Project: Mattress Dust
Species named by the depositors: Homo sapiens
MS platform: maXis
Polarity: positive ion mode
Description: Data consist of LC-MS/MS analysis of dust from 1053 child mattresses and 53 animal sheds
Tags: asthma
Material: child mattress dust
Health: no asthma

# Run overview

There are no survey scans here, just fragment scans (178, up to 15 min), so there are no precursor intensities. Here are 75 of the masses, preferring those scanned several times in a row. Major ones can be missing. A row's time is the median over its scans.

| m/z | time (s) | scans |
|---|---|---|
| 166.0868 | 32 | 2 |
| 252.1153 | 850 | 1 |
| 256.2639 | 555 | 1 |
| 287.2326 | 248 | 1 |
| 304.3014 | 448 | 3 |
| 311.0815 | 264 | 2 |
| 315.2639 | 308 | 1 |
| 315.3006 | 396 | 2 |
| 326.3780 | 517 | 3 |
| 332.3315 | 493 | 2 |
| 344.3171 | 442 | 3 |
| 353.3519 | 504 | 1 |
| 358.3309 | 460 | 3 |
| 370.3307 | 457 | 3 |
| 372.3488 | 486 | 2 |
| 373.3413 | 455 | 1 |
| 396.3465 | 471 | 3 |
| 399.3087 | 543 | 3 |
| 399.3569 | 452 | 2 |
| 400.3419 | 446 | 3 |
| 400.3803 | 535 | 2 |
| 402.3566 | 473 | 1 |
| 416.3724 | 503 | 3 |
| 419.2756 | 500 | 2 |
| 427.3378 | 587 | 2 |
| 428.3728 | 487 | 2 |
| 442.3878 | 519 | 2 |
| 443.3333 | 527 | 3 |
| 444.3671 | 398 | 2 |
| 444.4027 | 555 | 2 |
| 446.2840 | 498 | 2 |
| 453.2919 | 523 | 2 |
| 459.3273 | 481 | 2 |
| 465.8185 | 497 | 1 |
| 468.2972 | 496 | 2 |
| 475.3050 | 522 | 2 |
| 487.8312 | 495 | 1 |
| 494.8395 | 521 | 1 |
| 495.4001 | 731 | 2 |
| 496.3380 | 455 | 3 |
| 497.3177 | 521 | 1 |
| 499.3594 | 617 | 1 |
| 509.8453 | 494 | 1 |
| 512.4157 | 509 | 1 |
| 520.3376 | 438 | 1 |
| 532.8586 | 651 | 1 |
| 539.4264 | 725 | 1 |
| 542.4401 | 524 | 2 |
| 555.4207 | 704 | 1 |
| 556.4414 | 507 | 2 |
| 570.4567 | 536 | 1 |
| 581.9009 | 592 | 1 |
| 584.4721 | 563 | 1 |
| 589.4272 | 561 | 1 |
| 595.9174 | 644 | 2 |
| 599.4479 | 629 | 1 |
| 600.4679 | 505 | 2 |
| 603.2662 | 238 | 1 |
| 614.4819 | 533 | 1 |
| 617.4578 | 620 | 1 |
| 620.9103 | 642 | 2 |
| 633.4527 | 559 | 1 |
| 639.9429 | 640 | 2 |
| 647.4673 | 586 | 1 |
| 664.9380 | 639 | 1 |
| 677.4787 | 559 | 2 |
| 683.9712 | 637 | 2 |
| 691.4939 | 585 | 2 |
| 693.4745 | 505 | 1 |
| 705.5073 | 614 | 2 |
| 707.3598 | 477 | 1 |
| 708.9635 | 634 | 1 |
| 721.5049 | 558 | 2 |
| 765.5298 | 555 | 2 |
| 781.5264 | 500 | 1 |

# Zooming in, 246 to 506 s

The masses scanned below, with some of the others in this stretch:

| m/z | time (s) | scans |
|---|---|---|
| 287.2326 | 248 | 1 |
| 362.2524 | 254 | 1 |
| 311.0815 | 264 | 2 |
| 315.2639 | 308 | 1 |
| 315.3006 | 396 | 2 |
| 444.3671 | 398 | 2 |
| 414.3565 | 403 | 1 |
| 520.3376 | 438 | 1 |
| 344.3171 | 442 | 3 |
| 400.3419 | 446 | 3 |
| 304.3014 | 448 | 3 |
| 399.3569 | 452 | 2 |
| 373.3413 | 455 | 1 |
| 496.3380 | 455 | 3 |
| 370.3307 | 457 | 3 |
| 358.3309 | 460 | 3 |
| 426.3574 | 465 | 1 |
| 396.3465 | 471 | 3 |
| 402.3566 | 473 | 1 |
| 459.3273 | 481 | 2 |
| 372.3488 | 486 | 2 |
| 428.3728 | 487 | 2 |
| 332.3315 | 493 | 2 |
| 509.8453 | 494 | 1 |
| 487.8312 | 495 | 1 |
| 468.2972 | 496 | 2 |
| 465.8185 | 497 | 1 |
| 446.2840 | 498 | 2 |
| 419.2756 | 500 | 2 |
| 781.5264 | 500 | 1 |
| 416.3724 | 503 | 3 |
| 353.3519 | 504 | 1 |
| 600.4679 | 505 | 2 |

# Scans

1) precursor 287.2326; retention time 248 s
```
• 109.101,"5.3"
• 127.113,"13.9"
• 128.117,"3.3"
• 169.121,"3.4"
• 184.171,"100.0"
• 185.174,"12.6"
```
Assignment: [M+H]+ of C15H30N2O3, probably carboxymethyl-dimethyl-[3-(octanoylamino)propyl]azanium, CCCCCCCC(=O)NCCC[N+](C)(C)CC(=O)[O-]. Confidence 0.82.
Annotated peaks:
- 184.171 = C11H22NO+ (*CCCNC(=O)CCCCCCC)
- 127.113 = C8H15O+ (*C(=O)CCCCCCC)
- 109.101 = C8H13+
Structure candidates for C15H30N2O3 [M+H]+, most likely first:
- carboxymethyl-dimethyl-[3-(octanoylamino)propyl]azanium, CCCCCCCC(=O)NCCC[N+](C)(C)CC(=O)[O-] (82%)
- none of these (18%)

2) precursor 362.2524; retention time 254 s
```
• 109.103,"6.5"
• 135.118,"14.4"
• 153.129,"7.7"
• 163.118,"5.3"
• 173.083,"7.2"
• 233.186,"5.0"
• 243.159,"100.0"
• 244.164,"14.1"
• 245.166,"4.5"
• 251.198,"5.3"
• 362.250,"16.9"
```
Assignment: Ion formula probably C18H36NO6+. This ion alone may not settle the call. Confidence 0.61.
Annotated peaks:
- 362.250 = C18H36NO6+ precursor
- 251.198 = C16H27O2+
- 243.159 = C13H23O4+
- 153.129 = C10H17O+
- 135.118 = C10H15+

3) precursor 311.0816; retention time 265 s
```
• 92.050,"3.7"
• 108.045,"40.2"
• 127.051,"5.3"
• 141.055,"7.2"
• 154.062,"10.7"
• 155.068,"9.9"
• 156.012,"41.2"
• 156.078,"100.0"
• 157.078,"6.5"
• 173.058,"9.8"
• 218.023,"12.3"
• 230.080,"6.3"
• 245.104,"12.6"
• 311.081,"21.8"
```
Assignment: [M+H]+ of C12H14N4O4S, probably Sulfadimethoxine, COc1cc(NS(=O)(=O)c2ccc(N)cc2)nc(OC)n1. Confidence 0.78. Class: Benzene and substituted derivatives.
Annotated peaks:
- 311.081 = C12H15N4O4S+ precursor
- 245.104 = C12H13N4O2+ loss of H2O2S
- 218.023 = C6H8N3O4S+ (*S(=O)(=O)Nc1cc(OC)nc(OC)n1)
- 156.012 = C6H6NO2S+ (*S(=O)(=O)c1ccc(N)cc1)
- 141.055 = C7H9O3+
- 127.051 = C5H7N2O2+
- 108.045 = C6H6NO+
Structure candidates for C12H14N4O4S [M+H]+, most likely first:
- Sulfadimethoxine, COc1cc(NS(=O)(=O)c2ccc(N)cc2)nc(OC)n1 (78%)
- sulphamoprine, COc1cc(OC)nc(NS(=O)(=O)c2ccc(N)cc2)n1 (9%)
- Sulfadoxine, COc1ncnc(NS(=O)(=O)c2ccc(N)cc2)c1OC (5%)
- none of these (8%)

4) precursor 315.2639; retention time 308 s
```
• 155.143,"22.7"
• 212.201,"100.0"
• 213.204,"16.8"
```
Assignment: [M+H]+ of C17H34N2O3; best candidate, uncertain: 2-[3-(decanoylamino)propyl-dimethylazaniumyl]acetate, CCCCCCCCCC(=O)NCCC[N+](C)(C)CC(=O)[O-]. Confidence 0.53.
Annotated peaks:
- 212.201 = C13H26NO+
- 155.143 = C10H19O+
Structure candidates for C17H34N2O3 [M+H]+, most likely first:
- 2-[3-(decanoylamino)propyl-dimethylazaniumyl]acetate, CCCCCCCCCC(=O)NCCC[N+](C)(C)CC(=O)[O-] (53%)
- none of these (47%)

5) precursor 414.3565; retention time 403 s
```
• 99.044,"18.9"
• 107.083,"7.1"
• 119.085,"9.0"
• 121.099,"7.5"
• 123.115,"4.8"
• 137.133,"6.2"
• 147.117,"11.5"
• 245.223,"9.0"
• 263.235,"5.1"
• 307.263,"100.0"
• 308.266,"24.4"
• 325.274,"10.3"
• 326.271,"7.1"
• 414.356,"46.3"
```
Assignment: Ion formula probably C24H48NO4+. Much of the strong signal is not assigned to this ion.

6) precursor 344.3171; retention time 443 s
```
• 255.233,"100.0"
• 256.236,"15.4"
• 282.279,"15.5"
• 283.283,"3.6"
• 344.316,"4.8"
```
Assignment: Ion formula probably C20H42NO3+. Confidence 0.74.
Annotated peaks:
- 344.316 = C20H42NO3+ precursor
- 282.279 = C18H36NO+ loss of C2H6O2
- 255.233 = C16H31O2+ loss of C4H11NO

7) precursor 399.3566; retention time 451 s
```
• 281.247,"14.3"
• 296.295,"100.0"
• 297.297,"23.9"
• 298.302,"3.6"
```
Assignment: Likely pendecamaine, CCCCCCCCCCCCCCCC(=O)NCCC[N+](C)(C)CC(=O)[O-] or a close isomer (C23H46N2O3, [M+H]+). Confidence 0.80. Class: Carboxylic acids and derivatives.
Annotated peaks:
- 296.295 = C19H38NO+
- 281.247 = C18H33O2+

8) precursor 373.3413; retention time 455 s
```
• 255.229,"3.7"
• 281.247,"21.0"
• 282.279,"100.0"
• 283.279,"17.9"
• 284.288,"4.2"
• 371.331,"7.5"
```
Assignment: Precursor loses C3H9NO2 to 282.279. Formula candidates: C21H45N2O3+ 0.51. Under C21H45N2O3+: fragments: 282.279 C18H36NO+, 281.247 C18H33O2+.

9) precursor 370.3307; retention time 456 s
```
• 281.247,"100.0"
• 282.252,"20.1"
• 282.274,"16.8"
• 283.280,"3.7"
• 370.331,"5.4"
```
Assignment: Likely formula C22H44NO3 ([M]+, ion C22H44NO3+). Confidence 0.81.
Annotated peaks:
- 370.331 = C22H44NO3+ precursor
- 281.247 = C18H33O2+ loss of C4H11NO
Structure candidates for C22H44NO3 [M]+, most likely first:
- CCCCCCC=CCCCCCCCC(=O)OCC[N+](C)(C)CCO (in silico) (19%)
- none of these (81%)

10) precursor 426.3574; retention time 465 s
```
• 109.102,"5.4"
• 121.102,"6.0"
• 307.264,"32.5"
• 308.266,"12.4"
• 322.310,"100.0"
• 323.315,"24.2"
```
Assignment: Formula candidates: C25H48NO4+ 0.69. Top candidate: [M+H]+ of C25H47NO4. Under C25H48NO4+: fragments: 322.310 C21H40NO+, 307.264 C20H35O2+, 121.102 C9H13+, 109.102 C8H13+.

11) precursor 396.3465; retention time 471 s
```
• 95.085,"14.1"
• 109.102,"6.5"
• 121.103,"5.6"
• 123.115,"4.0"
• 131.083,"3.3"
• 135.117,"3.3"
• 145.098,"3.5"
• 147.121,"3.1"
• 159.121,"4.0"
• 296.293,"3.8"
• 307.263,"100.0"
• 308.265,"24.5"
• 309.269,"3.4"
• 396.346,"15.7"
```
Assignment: Ion formula probably C24H46NO3+. Confidence 0.63.
Annotated peaks:
- 396.346 = C24H46NO3+ precursor
- 307.263 = C20H35O2+ loss of C4H11NO
- 123.115 = C9H15+
- 121.103 = C9H13+
- 109.102 = C8H13+
- 95.085 = C7H11+
Structure candidates for C24H46NO3 [M]+, most likely first:
- CCCCCC=CCC=CCCCCCCCC(=O)OCC[N+](C)(C)CCO (in silico) (16%)
- none of these (84%)

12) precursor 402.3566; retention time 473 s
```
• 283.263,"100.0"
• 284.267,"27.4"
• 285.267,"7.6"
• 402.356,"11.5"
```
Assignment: Likely 2-hexadecanoyloxyethyl-bis(2-hydroxyethyl)-methylazanium, CCCCCCCCCCCCCCCC(=O)OCC[N+](C)(CCO)CCO or a close isomer (C23H48NO4, [M]+). Confidence 0.70.
Annotated peaks:
- 402.356 = C23H48NO4+ precursor
- 283.263 = C18H35O2+

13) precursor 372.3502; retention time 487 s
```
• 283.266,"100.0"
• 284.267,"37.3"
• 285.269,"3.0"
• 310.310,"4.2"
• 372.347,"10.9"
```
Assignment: [M]+ of C22H46NO3; a weak lead is 2-hexadecanoyloxyethyl-(2-hydroxyethyl)-dimethylazanium, CCCCCCCCCCCCCCCC(=O)OCC[N+](C)(C)CCO or something close to it. Confidence 0.63. Class: Organonitrogen compounds.
Annotated peaks:
- 372.347 = C22H46NO3+ precursor
- 310.310 = C20H40NO+ loss of C2H6O2
- 283.266 = C18H35O2+ loss of C4H11NO

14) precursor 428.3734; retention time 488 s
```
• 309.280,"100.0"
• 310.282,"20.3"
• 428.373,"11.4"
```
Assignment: [M]+ of C25H50NO4; a weak lead is CCCCCCCCC=CCCCCCCCC(=O)OCC[N+](C)(CCO)CCO or something close to it. Confidence 0.59.
Annotated peaks:
- 428.373 = C25H50NO4+ precursor
- 309.280 = C20H37O2+

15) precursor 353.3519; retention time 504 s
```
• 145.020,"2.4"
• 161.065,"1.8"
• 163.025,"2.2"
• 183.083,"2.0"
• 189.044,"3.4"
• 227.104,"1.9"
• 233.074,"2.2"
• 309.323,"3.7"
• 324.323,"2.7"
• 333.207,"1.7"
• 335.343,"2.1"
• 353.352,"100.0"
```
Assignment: Ion formula probably C22H45N2O+. This scan alone may not settle the call.

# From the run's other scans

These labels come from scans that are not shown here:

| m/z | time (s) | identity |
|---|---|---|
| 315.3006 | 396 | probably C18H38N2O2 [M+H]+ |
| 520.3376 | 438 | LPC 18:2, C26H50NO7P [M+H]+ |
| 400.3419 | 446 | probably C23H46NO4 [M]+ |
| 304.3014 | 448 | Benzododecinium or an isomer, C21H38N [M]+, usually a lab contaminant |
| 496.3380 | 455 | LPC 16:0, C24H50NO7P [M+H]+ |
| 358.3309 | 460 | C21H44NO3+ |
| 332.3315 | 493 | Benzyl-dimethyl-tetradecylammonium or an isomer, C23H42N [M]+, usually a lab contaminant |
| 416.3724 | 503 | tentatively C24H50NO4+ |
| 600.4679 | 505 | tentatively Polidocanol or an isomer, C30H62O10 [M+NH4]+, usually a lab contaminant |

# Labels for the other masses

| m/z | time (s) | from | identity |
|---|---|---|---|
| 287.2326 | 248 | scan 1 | likely carboxymethyl-dimethyl-[3-(octanoylamino)propyl]azanium, C15H30N2O3 [M+H]+, usually a lab contaminant |
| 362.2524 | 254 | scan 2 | tentatively C18H36NO6+ |
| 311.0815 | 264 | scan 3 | likely Sulfadimethoxine, C12H14N4O4S [M+H]+, often an added standard |
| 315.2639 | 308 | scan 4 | tentatively 2-[3-(decanoylamino)propyl-dimethylazaniumyl]acetate, C17H34N2O3 [M+H]+, usually a lab contaminant |
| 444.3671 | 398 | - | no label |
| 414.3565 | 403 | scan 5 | tentatively C24H48NO4+ (the spectrum may be mixed) |
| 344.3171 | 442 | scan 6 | tentatively C20H42NO3+ |
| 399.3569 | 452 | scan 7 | likely pendecamaine or an isomer, C23H46N2O3 [M+H]+, usually a lab contaminant |
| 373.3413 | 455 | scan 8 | no label |
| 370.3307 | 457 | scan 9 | probably C22H44NO3 [M]+ |
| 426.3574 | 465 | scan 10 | no label |
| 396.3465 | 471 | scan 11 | tentatively C24H46NO3+ |
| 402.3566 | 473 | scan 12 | likely 2-hexadecanoyloxyethyl-bis(2-hydroxyethyl)-methylazanium or an isomer, C23H48NO4 [M]+, usually a lab contaminant |
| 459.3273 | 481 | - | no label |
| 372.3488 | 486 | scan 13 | tentatively 2-hexadecanoyloxyethyl-(2-hydroxyethyl)-dimethylazanium or an isomer, C22H46NO3 [M]+ |
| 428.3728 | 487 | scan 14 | tentatively CCCCCCCCC=CCCCCCCCC(=O)OCC[N+](C)(CCO)CCO or an isomer, C25H50NO4 [M]+, usually a lab contaminant |
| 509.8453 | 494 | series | probably a PEG-type polymer or detergent, in a series 44.026 Da apart in neutral mass |
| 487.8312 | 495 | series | probably a PEG-type polymer or detergent, in a series 44.026 Da apart in neutral mass |
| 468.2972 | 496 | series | probably a PEG-type polymer or detergent, in a series 44.026 Da apart in neutral mass |
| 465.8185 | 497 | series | probably a PEG-type polymer or detergent, in a series 44.026 Da apart in neutral mass |
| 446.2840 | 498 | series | probably a PEG-type polymer or detergent, in a series 44.026 Da apart in neutral mass |
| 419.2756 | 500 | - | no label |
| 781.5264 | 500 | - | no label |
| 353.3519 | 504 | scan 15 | tentatively C22H45N2O+ |